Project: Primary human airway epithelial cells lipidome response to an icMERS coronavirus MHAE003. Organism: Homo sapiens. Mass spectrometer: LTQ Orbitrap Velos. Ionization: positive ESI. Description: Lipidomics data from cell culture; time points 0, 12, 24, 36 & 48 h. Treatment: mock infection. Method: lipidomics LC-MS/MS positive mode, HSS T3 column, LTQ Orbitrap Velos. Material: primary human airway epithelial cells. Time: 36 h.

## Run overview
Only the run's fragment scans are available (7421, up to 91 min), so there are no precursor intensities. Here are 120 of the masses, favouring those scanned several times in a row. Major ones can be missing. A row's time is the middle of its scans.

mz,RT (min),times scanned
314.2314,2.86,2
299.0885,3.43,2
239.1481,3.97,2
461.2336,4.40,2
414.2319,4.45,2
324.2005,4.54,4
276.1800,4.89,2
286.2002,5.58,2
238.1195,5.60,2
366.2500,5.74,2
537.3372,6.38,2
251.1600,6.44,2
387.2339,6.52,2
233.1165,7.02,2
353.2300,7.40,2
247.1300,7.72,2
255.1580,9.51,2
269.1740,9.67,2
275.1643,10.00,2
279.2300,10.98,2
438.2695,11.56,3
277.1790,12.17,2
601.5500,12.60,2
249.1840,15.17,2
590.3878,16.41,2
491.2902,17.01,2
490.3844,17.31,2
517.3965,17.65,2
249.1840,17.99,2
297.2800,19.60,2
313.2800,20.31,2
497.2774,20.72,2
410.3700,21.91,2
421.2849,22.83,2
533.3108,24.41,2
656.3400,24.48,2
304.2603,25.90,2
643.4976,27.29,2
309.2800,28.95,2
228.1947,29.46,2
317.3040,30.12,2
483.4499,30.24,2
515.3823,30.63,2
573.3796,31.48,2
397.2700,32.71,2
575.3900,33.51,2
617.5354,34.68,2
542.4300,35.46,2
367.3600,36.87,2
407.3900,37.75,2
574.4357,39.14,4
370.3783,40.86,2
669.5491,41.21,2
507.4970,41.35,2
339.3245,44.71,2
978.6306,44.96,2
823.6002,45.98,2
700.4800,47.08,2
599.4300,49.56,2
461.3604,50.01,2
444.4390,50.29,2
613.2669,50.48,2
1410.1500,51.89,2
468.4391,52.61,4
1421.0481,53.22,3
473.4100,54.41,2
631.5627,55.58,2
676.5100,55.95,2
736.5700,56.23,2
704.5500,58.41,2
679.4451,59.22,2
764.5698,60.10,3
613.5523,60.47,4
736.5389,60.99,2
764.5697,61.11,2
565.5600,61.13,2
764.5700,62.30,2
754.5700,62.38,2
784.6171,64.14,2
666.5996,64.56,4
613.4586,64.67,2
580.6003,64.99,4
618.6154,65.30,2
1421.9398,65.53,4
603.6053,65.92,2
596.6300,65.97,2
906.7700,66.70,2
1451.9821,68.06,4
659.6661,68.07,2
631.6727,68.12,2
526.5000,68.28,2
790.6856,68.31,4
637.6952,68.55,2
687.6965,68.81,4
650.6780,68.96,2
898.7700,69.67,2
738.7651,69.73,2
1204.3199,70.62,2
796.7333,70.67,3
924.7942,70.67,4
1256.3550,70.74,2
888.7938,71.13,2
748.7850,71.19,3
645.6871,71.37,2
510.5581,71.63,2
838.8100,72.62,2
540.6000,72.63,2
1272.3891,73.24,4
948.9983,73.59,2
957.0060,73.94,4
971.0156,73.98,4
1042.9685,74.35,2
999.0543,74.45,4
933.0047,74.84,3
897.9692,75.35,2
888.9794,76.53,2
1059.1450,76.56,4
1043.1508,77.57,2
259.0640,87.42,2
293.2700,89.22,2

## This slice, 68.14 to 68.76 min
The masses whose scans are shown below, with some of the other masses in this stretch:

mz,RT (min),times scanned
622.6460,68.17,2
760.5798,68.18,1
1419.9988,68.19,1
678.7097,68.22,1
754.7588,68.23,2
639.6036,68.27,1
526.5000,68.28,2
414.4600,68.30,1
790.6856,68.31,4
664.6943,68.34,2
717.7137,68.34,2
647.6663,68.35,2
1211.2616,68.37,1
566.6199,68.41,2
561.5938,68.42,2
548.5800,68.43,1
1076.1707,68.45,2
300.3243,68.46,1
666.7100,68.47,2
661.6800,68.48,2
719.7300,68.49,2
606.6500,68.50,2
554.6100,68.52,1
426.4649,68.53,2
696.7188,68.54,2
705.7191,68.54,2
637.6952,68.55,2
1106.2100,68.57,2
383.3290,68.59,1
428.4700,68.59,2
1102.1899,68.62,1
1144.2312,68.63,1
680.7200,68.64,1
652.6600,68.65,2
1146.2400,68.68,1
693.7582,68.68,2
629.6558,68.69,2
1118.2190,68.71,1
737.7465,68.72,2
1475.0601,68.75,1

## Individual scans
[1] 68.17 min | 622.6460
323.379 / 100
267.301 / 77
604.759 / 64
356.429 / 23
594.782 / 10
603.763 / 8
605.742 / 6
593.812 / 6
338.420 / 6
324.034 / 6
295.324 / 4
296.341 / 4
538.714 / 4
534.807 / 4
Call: Best ion formula, uncertain: C41H84NO2+. A better scan would help confirm this. Some main peaks are unassigned, so the spectrum may be mixed.

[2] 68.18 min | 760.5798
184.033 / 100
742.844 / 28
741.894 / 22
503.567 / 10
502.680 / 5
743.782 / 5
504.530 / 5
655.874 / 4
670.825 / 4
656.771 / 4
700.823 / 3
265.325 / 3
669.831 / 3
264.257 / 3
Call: Best ion formula, uncertain: C42H83NO8P+. A better scan would help confirm this.

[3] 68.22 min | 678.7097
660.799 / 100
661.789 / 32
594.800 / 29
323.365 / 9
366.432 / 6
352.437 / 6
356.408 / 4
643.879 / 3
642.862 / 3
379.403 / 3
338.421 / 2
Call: Likely inorganic or metal-containing ion. A better scan would help confirm this.

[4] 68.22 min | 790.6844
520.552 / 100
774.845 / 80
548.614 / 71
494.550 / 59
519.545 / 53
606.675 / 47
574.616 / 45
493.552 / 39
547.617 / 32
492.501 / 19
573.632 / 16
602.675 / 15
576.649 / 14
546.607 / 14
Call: The ion is C49H92NO6+. A better scan would help confirm this.

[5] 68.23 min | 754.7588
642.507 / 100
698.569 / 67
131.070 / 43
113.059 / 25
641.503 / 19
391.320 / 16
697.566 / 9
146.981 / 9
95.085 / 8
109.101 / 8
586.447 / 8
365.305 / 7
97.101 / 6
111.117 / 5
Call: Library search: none. No formula scored well. Low-mass fragments fit 109.101 C8H13+, 97.101 C7H13+, 95.085 C7H11+.

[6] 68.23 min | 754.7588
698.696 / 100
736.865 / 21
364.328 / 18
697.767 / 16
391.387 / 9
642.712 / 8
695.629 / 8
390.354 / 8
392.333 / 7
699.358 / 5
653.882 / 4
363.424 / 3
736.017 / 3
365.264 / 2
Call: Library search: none. Tentative formulas, best first: C48H100NO4+, score 0.12. Mass differences fit C4H8 to 698.696.

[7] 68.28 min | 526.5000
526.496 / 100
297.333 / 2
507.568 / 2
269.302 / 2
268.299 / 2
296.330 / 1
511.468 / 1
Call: Likely inorganic or metal-containing ion. A better scan would help confirm this.

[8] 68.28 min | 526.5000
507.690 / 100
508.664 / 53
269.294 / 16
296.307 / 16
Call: Likely inorganic or metal-containing ion. A better scan would help confirm this.

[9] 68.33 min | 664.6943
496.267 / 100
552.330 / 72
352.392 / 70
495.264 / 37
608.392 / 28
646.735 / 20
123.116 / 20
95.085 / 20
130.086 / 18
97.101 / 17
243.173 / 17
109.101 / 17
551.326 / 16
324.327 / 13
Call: Best ion formula, uncertain: C44H90NO2+. A better scan would help confirm this.

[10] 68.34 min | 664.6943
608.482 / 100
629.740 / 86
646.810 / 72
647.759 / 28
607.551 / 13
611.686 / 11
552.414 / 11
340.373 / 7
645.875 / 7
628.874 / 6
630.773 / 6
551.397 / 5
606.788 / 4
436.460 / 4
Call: Best ion formula, uncertain: C44H90NO2+. Another ion of the same compound would help confirm this. Some main peaks are unassigned, so the spectrum may be mixed.

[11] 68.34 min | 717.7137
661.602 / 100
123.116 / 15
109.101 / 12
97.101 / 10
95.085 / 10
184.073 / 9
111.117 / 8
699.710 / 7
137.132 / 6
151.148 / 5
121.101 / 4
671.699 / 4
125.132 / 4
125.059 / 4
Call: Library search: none. No formula scored well. Low-mass fragments fit 137.132 C10H17+, 123.116 C9H15+, 111.117 C8H15+, 109.101 C8H13+, 97.101 C7H13+, 95.085 C7H11+.

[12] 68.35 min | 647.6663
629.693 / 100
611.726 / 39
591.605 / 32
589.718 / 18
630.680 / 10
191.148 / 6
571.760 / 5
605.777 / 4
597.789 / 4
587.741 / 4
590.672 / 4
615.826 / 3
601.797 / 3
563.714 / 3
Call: Best ion formula, uncertain: C44H87O2+. A better scan would help confirm this.

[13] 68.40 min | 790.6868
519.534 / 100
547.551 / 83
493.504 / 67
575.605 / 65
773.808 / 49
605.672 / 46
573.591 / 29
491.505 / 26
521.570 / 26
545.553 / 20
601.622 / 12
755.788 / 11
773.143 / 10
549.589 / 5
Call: Best ion formula, uncertain: C49H92NO6+.

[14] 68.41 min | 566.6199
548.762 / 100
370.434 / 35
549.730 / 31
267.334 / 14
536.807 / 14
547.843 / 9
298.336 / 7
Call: Likely inorganic or metal-containing ion. A better scan would help confirm this.

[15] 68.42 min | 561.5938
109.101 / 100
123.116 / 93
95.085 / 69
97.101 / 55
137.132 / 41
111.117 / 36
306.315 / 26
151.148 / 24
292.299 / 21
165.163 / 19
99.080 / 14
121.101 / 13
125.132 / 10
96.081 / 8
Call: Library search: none. Tentative formulas, best first: C39H77O+, score 0.32. Low-mass fragments fit 165.163 C12H21+, 151.148 C11H19+, 137.132 C10H17+, 125.132 C9H17+, 123.116 C9H15+, 121.101 C9H13+, 111.117 C8H15+, 109.101 C8H13+, 97.101 C7H13+, 96.081 C6H10N+, 95.085 C7H11+.

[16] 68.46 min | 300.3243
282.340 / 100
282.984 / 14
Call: Best ion formula, uncertain: C19H42NO+. Some main peaks are unassigned, so the spectrum may be mixed.

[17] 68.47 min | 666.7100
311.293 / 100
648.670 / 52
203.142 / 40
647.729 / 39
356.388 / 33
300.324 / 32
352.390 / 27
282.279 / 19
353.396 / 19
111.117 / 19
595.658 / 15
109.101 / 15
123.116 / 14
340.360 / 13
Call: Best ion formula, uncertain: C44H92NO2+.
Assigned peaks: 356.388 C23H50NO+; 352.390 C24H50N+; 311.293 C20H39O2+; 300.324 C19H42NO+; 282.279 C18H36NO+; 123.116 C9H15+; 111.117 C8H15+; 109.101 C8H13+

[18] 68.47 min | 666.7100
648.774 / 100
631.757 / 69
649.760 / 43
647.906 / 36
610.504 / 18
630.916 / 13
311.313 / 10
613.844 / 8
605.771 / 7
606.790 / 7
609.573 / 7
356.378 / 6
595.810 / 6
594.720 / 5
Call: Best ion formula, uncertain: C44H92NO2+. A better scan would help confirm this.

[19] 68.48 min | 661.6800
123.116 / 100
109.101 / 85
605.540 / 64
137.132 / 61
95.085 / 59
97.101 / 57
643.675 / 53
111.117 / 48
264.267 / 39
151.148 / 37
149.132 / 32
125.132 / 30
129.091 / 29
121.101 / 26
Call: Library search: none. No formula scored well. Low-mass fragments fit 151.148 C11H19+, 149.132 C11H17+, 137.132 C10H17+, 125.132 C9H17+, 123.116 C9H15+, 121.101 C9H13+, 111.117 C8H15+, 109.101 C8H13+, 97.101 C7H13+, 95.085 C7H11+.

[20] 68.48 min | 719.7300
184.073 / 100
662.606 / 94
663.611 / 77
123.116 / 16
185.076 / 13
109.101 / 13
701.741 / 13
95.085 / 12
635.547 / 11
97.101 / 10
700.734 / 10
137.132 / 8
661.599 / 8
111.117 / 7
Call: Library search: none. No formula scored well. Low-mass fragments fit 137.132 C10H17+, 123.116 C9H15+, 111.117 C8H15+, 109.101 C8H13+, 97.101 C7H13+, 95.085 C7H11+.

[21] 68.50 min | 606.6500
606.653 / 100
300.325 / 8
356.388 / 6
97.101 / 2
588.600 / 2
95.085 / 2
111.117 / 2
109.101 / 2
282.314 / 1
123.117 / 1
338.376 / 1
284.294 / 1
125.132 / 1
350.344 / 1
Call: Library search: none. Tentative formulas, best first: C41H84NO+, score 0.56. If C41H84NO+: peaks explained: 356.388 C23H50NO+, 338.376 C23H48N+, 300.325 C19H42NO+, 284.294 C18H38NO+, 282.314 C19H40N+, 125.132 C9H17+, 123.117 C9H15+, 111.117 C8H15+, 109.101 C8H13+, 97.101 C7H13+, 95.085 C7H11+.

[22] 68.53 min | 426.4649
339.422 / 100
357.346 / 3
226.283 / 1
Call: Best ion formula, uncertain: C28H60NO+. Some main peaks are unassigned, so the spectrum may be mixed.

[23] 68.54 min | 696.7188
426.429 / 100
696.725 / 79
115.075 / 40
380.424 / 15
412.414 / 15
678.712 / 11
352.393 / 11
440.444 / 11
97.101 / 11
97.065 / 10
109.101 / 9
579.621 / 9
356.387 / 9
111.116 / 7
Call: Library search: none. Tentative formulas, best first: C45H94NO3+, score 0.76. Top candidate: [M+H]+ of C45H93NO3. If C45H94NO3+: fragment formulas: 678.712 C45H92NO2+, 440.444 C28H58NO2+, 426.429 C27H56NO2+, 412.414 C26H54NO2+, 380.424 C26H54N+, 356.387 C23H50NO+, 352.393 C24H50N+, 115.075 C6H11O2+, 111.116 C8H15+, 109.101 C8H13+, 97.101 C7H13+, 97.065 C6H9O+. Mass differences fit H2O to 678.712.

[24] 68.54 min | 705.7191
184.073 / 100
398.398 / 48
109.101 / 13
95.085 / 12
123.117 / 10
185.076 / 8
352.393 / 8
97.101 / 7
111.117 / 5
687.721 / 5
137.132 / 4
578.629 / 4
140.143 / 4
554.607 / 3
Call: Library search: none. No formula scored well. Low-mass fragments fit 123.117 C9H15+, 111.117 C8H15+, 109.101 C8H13+, 97.101 C7H13+, 95.085 C7H11+.

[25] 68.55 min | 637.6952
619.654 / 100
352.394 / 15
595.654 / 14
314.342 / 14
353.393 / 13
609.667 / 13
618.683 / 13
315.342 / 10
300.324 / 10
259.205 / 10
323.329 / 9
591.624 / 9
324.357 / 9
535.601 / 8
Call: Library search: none. No formula scored well. Mass differences fit C2H4 to 609.667.

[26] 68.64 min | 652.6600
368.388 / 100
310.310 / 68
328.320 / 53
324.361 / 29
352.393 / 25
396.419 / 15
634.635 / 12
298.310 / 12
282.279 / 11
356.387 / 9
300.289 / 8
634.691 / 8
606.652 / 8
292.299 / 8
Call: Likely the lipid Cer 42:0;O2 (C42H85NO3, [M+H]+).
Assigned peaks: 606.652 C41H84NO+ (CH2O2 lost); 396.419 C26H54NO+; 368.388 C24H50NO+; 356.387 C23H50NO+; 352.393 C24H50N+; 328.320 C20H42NO2+; 324.361 C22H46N+; 310.310 C20H40NO+; 300.289 C18H38NO2+; 298.310 C19H40NO+; 292.299 C20H38N+; 282.279 C18H36NO+

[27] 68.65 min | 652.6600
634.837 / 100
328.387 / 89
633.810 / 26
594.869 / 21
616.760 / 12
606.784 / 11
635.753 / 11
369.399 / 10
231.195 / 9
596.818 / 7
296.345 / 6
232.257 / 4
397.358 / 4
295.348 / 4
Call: The ion is C42H86NO3+. A better scan would help confirm this.

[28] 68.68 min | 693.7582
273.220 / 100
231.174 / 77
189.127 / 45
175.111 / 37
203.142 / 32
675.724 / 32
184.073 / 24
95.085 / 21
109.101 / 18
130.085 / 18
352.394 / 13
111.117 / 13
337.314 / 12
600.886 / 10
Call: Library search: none. Tentative formulas, best first: C46H97N2O+, score 0.14. Low-mass fragments fit 111.117 C8H15+, 109.101 C8H13+, 95.085 C7H11+.

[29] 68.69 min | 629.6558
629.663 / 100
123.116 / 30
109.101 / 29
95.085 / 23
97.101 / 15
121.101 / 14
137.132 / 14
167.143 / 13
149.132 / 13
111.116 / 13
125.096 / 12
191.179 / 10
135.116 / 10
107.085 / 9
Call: Best ion formula, uncertain: C44H85O+.
Assigned peaks: 629.663 C44H85O+ precursor; 191.179 C14H23+; 167.143 C11H19O+; 149.132 C11H17+; 137.132 C10H17+; 135.116 C10H15+; 125.096 C8H13O+; 123.116 C9H15+; 121.101 C9H13+; 111.116 C8H15+; 109.101 C8H13+; 107.085 C8H11+; 97.101 C7H13+; 95.085 C7H11+

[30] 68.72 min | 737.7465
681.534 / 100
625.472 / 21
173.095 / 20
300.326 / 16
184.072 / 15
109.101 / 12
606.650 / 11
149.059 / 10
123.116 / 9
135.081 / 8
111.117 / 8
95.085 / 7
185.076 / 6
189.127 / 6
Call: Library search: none. No formula scored well. Low-mass fragments fit 135.081 C9H11O+, 123.116 C9H15+, 111.117 C8H15+, 109.101 C8H13+, 95.085 C7H11+.

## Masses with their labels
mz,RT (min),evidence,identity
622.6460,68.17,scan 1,tentatively C41H84NO2+ (the spectrum may be mixed)
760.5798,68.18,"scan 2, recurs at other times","tentatively C42H83NO8P+ (perhaps background, or a peak's tail)"
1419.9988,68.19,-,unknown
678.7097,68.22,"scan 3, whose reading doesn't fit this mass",unknown
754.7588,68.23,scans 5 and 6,unknown
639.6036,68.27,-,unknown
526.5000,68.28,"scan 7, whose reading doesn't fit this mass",unknown
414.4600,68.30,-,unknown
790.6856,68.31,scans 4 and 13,probably C49H92NO6+
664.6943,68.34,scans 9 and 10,tentatively C44H90NO2+
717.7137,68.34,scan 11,unknown
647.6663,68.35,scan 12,tentatively C44H87O2+
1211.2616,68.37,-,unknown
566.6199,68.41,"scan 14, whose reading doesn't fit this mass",unknown
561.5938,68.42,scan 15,unknown
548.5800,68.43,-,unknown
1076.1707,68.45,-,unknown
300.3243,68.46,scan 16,tentatively C19H42NO+ (the spectrum may be mixed)
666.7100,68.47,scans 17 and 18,tentatively C44H92NO2+
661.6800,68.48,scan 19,unknown
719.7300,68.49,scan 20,unknown
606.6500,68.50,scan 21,unknown
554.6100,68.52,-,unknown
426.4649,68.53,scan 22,tentatively C28H60NO+ (the spectrum may be mixed)
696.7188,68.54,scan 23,unknown
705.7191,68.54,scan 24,unknown
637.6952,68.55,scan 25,unknown
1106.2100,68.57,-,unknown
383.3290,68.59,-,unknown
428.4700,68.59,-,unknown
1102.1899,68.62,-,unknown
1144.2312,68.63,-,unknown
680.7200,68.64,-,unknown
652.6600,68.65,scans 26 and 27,"likely Cer 42:0;O2, C42H85NO3 [M+H]+"
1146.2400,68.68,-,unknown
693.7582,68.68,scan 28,unknown
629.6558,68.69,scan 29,tentatively C44H85O+
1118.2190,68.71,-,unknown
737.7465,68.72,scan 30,unknown
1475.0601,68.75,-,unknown